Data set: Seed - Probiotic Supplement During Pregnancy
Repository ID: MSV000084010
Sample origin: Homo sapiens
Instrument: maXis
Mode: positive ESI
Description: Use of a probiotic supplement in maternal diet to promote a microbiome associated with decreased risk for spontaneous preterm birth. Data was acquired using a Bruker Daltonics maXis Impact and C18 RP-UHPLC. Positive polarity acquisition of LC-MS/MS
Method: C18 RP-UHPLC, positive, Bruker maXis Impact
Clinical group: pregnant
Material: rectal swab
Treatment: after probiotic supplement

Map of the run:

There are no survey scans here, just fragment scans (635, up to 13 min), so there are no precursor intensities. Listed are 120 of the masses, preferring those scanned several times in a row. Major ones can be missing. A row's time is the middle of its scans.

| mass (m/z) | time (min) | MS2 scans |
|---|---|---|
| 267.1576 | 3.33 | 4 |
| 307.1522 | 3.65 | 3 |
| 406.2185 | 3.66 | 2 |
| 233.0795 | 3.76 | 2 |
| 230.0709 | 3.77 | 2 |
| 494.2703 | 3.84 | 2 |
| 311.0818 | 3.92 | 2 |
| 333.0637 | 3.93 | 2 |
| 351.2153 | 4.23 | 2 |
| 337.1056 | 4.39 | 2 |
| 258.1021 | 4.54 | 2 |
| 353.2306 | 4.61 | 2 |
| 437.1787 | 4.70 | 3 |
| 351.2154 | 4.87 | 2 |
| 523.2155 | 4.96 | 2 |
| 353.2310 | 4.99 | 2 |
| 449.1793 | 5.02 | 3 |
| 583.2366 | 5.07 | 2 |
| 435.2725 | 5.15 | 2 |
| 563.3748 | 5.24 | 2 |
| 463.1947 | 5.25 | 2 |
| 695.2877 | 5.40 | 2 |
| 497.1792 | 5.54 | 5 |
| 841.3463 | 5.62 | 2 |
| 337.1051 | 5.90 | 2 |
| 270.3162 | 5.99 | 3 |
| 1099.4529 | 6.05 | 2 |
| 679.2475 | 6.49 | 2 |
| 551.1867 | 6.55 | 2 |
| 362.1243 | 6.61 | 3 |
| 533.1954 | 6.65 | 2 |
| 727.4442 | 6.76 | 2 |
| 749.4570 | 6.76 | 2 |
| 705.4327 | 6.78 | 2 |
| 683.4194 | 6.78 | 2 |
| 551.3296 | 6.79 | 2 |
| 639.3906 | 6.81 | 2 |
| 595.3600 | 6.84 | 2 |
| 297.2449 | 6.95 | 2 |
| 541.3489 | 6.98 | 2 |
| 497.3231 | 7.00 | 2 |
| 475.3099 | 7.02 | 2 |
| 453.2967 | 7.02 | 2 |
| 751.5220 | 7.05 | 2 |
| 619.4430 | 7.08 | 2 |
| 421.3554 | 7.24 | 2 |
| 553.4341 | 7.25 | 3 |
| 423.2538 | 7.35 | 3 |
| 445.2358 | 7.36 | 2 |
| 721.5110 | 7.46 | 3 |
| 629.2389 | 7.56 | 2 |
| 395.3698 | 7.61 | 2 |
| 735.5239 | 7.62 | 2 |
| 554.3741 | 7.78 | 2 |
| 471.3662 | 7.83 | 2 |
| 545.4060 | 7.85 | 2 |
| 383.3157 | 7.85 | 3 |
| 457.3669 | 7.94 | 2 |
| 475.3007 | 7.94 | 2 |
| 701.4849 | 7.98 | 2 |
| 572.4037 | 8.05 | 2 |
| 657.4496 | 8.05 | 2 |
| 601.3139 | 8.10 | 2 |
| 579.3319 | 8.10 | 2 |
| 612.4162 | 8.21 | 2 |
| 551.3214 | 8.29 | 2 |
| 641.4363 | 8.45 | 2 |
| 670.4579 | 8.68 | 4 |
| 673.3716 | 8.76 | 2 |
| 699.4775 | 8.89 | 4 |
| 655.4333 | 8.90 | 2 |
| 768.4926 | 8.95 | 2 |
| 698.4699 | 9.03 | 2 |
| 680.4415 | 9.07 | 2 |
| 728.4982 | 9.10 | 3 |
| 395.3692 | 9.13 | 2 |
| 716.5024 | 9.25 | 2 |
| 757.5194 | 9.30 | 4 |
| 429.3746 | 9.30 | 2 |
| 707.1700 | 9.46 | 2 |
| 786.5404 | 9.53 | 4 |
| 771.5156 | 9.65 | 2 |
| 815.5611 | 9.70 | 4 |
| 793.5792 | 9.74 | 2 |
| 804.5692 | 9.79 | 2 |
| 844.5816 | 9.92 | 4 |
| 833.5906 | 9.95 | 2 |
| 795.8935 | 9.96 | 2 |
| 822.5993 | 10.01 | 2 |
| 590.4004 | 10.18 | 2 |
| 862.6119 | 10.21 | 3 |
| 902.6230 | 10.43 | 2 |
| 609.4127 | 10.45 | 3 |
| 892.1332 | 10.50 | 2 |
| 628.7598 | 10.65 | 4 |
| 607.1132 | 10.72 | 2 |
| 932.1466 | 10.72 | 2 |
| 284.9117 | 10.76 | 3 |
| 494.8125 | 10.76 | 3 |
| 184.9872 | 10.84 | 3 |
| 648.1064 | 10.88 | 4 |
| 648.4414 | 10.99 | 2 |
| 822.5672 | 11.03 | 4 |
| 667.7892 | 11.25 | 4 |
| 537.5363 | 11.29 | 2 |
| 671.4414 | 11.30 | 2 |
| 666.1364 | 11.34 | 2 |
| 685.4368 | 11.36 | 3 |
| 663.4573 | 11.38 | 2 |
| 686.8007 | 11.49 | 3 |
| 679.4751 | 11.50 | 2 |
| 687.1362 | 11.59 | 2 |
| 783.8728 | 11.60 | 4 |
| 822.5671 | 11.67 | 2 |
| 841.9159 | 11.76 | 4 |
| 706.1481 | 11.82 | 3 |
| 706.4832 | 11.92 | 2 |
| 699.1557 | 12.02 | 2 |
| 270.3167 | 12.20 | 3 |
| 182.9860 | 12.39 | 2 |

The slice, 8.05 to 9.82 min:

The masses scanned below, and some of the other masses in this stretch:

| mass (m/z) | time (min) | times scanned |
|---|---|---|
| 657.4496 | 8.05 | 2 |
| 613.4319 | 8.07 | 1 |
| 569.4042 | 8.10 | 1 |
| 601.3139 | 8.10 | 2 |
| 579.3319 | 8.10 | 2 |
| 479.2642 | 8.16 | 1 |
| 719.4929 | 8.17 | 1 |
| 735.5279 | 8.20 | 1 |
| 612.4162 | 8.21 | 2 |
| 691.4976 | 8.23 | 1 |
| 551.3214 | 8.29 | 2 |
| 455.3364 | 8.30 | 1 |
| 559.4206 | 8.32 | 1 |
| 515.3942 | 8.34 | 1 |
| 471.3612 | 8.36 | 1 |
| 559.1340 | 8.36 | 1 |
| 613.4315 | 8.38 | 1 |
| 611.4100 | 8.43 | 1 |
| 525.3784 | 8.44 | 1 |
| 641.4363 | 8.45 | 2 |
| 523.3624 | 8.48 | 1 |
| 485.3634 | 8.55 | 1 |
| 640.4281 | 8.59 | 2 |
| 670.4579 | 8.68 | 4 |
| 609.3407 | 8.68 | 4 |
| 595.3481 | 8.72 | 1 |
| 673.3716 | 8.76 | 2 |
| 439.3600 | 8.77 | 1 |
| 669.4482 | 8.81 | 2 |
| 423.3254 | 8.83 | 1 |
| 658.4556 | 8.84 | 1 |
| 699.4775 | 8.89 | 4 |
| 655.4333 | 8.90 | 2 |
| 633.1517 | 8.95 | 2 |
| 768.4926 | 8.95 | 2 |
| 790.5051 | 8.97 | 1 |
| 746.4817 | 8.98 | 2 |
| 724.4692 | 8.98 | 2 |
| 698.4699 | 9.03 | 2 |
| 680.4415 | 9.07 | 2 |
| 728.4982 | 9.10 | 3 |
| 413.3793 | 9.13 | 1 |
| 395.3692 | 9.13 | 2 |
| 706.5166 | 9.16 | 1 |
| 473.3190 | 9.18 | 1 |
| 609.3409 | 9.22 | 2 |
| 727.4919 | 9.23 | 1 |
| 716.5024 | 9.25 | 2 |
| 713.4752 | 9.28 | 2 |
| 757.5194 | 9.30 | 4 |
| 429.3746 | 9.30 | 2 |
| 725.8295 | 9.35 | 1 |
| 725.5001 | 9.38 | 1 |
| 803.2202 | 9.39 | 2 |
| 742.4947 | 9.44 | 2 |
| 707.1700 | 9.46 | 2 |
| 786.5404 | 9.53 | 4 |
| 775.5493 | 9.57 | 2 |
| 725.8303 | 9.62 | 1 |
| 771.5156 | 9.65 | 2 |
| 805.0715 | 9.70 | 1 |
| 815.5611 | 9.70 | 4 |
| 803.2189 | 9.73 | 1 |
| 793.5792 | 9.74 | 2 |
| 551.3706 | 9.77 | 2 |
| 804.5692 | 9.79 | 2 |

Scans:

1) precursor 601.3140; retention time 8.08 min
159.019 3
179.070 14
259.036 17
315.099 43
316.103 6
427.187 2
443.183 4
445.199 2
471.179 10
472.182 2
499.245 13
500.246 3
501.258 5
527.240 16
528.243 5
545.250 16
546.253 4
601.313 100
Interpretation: Ion C28H51NaO10P+, likely [M+Na]+ of C28H51O10P; structure open. A better scan would help confirm this.
Peak formulas, by exact mass:
- 601.313 C28H51NaO10P+ (precursor)
- 545.250 C24H43NaO10P+ (C4H8 lost)
- 527.240 C24H41NaO9P+ (C4H10O lost)
- 471.179 C20H33NaO9P+
- 443.183 C19H33NaO8P+
- 427.187 C19H33NaO7P+

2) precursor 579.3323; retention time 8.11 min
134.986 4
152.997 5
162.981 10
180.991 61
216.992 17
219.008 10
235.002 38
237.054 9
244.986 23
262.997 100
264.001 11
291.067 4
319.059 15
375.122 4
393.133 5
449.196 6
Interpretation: Comes out with scan 1, and the two masses fit one molecule, C28H51O10P, as [M+Na]+ there and [M+H]+ here. The ion is then C28H52O10P+.

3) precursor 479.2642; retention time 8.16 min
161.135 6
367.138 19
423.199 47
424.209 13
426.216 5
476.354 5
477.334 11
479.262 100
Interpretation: Ion C24H40NaO8+, likely [M+Na]+ of C24H40O8; structure open. A better scan would help confirm this.
Peak formulas, by exact mass:
- 479.262 C24H40NaO8+ (precursor)
- 423.199 C20H32NaO8+ (C4H8 lost)
- 367.138 C16H24NaO8+
- 161.135 C12H17+
Possible structures for C24H40O8 [M+Na]+ (probability):
- CC(C)(C)OC(=O)CCOCCOCCOCCOCCOCCOCc1ccccc1 (0.30)
- not listed (0.70)

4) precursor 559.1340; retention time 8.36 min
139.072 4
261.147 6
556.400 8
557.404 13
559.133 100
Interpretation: Reads as siloxane background ion. A better scan would help confirm this.

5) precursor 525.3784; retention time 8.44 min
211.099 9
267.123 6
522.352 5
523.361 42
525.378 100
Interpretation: Ion C28H54NaO7+, likely [M+Na]+ of C28H54O7; structure open.

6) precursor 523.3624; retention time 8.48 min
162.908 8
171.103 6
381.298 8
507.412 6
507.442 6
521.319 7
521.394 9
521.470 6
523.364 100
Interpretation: Tentative composition C28H52NaO7+. A better scan would help confirm this.

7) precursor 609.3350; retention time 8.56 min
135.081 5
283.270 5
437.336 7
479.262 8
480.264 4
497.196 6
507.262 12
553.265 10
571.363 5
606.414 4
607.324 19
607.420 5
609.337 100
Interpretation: Reads as siloxane background ion. A better scan would help confirm this.

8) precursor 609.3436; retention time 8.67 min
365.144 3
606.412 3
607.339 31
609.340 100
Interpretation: Reads as siloxane background ion. A better scan would help confirm this.

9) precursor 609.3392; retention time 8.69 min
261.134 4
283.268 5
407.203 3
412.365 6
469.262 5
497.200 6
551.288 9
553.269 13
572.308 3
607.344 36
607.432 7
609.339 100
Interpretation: Reads as siloxane background ion. A better scan would help confirm this.

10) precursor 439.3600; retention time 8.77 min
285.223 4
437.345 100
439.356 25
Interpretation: Ion C30H47O2+, likely [M+H]+ of C30H46O2; structure open.

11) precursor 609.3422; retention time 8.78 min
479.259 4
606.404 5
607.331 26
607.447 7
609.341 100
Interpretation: Reads as siloxane background ion. A better scan would help confirm this.

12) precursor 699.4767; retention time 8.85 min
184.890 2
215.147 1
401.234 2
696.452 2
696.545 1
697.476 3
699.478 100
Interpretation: Tentative composition C40H68NaO8+. A better scan would help confirm this.

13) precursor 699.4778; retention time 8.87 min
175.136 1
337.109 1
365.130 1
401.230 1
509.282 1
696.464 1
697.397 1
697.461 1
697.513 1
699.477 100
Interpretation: Tentative composition C40H68NaO8+. A better scan would help confirm this.

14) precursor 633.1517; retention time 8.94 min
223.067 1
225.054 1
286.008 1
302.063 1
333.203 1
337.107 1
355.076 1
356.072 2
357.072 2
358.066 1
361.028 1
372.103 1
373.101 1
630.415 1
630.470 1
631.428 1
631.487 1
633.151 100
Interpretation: Reads as siloxane background ion. A better scan would help confirm this.

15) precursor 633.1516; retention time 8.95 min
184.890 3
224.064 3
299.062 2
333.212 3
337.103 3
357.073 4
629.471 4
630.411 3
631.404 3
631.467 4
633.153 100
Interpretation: Reads as siloxane background ion. A better scan would help confirm this.

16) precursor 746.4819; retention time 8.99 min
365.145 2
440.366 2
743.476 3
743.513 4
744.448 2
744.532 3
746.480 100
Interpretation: Tentative composition C38H64N7O8+.

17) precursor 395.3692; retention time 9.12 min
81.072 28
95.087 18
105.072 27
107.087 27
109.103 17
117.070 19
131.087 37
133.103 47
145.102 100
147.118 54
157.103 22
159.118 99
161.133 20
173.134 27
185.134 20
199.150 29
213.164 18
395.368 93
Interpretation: Tentative composition C29H47+. Likely class: Steroids and steroid derivatives.
Peak formulas, by exact mass:
- 395.368 C29H47+ (precursor)
- 213.164 C16H21+
- 199.150 C15H19+
- 185.134 C14H17+
- 173.134 C13H17+
- 161.133 C12H17+
- 159.118 C12H15+
- 157.103 C12H13+
- 147.118 C11H15+
- 145.102 C11H13+
- 133.103 C10H13+
- 131.087 C10H11+
- 117.070 C9H9+
- 109.103 C8H13+
- 107.087 C8H11+
- 95.087 C7H11+
- 81.072 C6H9+
Possible structures (probability):
- Ikshusterol, CCC(CCC(C)C1CCC2C3C(O)C=C4CC(O)CCC4(C)C3CCC12C)C(C)C as [M+H-2H2O]+ (0.19)
- Stigmast-4-ene-3,6-diol, CCC(CCC(C)C1CCC2C3CC(O)C4=CC(O)CCC4(C)C3CCC12C)C(C)C as [M+H-2H2O]+ (0.04)
- CCC(CCC(C)C1CCC2C3C=CC4=CC=CCC4(C)C3CCC12C)C(C)C as [M+H]+ (0.04)
- not listed (0.73)

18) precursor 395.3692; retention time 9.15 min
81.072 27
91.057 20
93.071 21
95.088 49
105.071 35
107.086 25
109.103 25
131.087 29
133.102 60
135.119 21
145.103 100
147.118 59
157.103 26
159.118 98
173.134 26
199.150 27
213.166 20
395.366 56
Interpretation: Ion C29H47+, likely [M+H-2H2O]+ of C29H50O2; structure open. Likely class: Steroids and steroid derivatives.
Peak formulas, by exact mass:
- 395.366 C29H47+ (precursor)
- 213.166 C16H21+
- 199.150 C15H19+
- 173.134 C13H17+
- 159.118 C12H15+
- 157.103 C12H13+
- 147.118 C11H15+
- 145.103 C11H13+
- 135.119 C10H15+
- 133.102 C10H13+
- 131.087 C10H11+
- 109.103 C8H13+
- 107.086 C8H11+
- 105.071 C8H9+
- 93.071 C7H9+

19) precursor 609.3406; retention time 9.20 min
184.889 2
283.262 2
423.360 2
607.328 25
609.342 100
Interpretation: Tentative composition C34H50NaO8+.

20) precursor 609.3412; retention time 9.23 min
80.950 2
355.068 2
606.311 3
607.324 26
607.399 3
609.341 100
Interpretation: Tentative composition C34H50NaO8+.

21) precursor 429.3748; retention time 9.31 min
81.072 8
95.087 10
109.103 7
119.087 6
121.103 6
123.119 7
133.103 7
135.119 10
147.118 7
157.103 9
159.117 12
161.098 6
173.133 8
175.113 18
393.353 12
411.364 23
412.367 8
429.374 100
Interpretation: [M+H]+ of C29H48O2; a weak lead is CCC(CCC(C)C1CCC2C3C(=O)C=C4CC(O)CCC4(C)C3CCC12C)C(C)C or something close to it.
Peak formulas, by exact mass:
- 429.374 C29H49O2+ (precursor)
- 411.364 C29H47O+ (H2O lost)
- 393.353 C29H45+ (2 H2O lost)
- 175.113 C12H15O+
- 173.133 C13H17+
- 161.098 C11H13O+
- 159.117 C12H15+
- 157.103 C12H13+
- 147.118 C11H15+
- 135.119 C10H15+
- 133.103 C10H13+
- 123.119 C9H15+
- 121.103 C9H13+
- 119.087 C9H11+
- 109.103 C8H13+
- 95.087 C7H11+
Possible structures for C29H48O2 [M+H]+ (probability):
- CCC(CCC(C)C1CCC2C3C(=O)C=C4CC(O)CCC4(C)C3CCC12C)C(C)C (0.35)
- CCC(CCC(C)C1CCC2C3C(C=O)=C4CC(O)CCC4(C)C3CCC12C)C(C)C (0.07)
- Stigmastane-3,6-dione, CCC(CCC(C)C1CCC2C3CC(=O)C4CC(=O)CCC4(C)C3CCC12C)C(C)C (0.05)
- not listed (0.53)

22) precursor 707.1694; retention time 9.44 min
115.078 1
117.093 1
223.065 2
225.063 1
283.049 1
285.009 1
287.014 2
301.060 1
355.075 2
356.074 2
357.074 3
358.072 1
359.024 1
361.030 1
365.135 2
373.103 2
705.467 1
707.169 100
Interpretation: Reads as siloxane background ion. A better scan would help confirm this.

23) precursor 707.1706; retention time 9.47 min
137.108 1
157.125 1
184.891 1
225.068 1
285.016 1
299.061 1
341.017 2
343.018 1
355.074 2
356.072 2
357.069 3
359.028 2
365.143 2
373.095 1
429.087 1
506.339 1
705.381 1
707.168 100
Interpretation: Reads as siloxane background ion. A better scan would help confirm this.

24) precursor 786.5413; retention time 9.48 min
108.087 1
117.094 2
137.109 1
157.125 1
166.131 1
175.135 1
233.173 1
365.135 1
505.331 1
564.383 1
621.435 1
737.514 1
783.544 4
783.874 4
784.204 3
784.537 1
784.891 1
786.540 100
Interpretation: Tentative composition C44H78NNaO7P+. This ion alone may not settle the call.

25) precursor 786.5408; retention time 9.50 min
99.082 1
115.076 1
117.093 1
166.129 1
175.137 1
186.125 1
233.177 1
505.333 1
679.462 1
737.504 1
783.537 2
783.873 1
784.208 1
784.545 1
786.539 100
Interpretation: Tentative composition C44H78NNaO7P+. This ion alone may not settle the call.

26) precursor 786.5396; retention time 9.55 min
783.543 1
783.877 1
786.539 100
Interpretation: Tentative composition C44H78NNaO7P+. This ion alone may not settle the call.

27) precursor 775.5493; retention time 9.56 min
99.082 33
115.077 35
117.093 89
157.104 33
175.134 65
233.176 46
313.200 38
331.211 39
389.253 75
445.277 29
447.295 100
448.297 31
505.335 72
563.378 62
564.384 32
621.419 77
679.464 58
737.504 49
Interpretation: By mass alone: 99.082 C6H11O+. Formula: undetermined. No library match.

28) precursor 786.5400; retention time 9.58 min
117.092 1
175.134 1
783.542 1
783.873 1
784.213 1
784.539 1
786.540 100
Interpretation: Tentative composition C44H78NNaO7P+. This ion alone may not settle the call.

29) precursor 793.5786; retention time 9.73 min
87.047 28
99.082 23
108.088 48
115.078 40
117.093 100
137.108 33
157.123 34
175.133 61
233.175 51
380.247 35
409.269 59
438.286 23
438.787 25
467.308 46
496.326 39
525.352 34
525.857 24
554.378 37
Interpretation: By mass alone: 137.108 C8H13N2+, 117.093 C6H13O2+, 99.082 C6H11O+. Formula: undetermined. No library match.

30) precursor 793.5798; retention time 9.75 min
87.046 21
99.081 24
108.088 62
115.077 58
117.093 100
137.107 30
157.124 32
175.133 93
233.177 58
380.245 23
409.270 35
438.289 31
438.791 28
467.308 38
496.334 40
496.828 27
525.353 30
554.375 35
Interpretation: By mass alone: 87.046 C4H7O2+. Formula: undetermined. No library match.

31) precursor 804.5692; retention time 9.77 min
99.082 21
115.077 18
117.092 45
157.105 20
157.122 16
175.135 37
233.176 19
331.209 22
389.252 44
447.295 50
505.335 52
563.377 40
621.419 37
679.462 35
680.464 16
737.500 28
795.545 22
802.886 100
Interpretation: By mass alone: 115.077 C6H11O2+, 99.082 C6H11O+. Formula: undetermined. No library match.

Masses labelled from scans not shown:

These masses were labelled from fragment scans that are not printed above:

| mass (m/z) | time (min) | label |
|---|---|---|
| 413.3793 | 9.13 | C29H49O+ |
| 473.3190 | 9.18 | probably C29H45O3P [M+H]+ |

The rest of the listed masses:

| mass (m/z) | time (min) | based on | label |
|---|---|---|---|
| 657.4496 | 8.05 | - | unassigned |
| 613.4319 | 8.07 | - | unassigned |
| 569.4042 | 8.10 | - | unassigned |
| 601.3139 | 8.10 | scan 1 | probably C28H51O10P [M+Na]+ |
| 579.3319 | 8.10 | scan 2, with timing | probably [M+H]+ of the molecule that gives 601.3139 (C28H51O10P) |
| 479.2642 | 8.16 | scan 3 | probably C24H40O8 [M+Na]+ |
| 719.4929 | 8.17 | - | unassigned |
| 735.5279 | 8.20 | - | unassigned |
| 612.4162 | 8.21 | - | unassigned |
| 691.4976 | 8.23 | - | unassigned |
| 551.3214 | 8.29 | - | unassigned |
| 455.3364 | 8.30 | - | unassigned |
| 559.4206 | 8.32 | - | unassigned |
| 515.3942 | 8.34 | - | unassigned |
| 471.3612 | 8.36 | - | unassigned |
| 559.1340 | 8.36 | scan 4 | probably a siloxane background ion |
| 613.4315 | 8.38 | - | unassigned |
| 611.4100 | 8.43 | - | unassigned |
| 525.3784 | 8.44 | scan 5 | probably C28H54O7 [M+Na]+ |
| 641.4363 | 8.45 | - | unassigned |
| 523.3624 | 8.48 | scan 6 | tentatively C28H52NaO7+ |
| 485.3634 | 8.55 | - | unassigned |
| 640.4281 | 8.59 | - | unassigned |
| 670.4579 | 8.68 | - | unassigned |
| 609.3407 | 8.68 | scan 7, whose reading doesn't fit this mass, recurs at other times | unassigned (perhaps background, or a peak's tail) |
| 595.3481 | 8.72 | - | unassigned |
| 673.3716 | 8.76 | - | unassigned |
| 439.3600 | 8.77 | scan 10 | probably C30H46O2 [M+H]+ |
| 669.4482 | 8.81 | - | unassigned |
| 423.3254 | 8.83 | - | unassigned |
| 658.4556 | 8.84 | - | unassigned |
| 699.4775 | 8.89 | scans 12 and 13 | tentatively C40H68NaO8+ |
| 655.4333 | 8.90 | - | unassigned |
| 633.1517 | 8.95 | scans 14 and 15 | probably a siloxane background ion |
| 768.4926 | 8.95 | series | probably a PEG-type polymer or detergent, one of a series with steps of C2H4O |
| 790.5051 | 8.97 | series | probably a PEG-type polymer or detergent, one of a series with steps of C2H4O |
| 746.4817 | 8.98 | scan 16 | tentatively C38H64N7O8+ |
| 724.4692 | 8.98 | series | probably a PEG-type polymer or detergent, one of a series with steps of C2H4O |
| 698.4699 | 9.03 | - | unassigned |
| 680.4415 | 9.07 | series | probably a PEG-type polymer or detergent, one of a series with steps of C2H4O |
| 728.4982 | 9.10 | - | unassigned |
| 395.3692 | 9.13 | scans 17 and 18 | probably C29H50O2 [M+H-2H2O]+ |
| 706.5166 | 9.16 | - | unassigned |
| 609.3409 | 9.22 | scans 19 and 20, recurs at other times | tentatively C34H50NaO8+ (perhaps background, or a peak's tail) |
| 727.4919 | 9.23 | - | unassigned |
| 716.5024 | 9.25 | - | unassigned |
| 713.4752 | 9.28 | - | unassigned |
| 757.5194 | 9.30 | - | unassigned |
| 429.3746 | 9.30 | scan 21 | tentatively CCC(CCC(C)C1CCC2C3C(=O)C=C4CC(O)CCC4(C)C3CCC12C)C(C)C or an isomer, C29H48O2 [M+H]+ |
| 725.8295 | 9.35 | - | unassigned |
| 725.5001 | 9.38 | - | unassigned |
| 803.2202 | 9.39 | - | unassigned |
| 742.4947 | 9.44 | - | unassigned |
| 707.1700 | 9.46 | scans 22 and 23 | probably a siloxane background ion |
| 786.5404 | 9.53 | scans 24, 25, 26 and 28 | tentatively C44H78NNaO7P+ |
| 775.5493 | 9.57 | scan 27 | unassigned |
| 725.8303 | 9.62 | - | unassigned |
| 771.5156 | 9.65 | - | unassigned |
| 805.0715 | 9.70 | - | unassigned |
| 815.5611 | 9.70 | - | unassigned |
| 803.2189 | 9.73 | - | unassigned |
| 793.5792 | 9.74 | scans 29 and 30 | unassigned |
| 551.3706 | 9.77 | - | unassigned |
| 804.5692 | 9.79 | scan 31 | unassigned |

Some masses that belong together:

- At 8.10 min, 2 masses probably come from one molecule, C28H51O10P: 601.3139 [M+Na]+ and 579.3319 [M+H]+.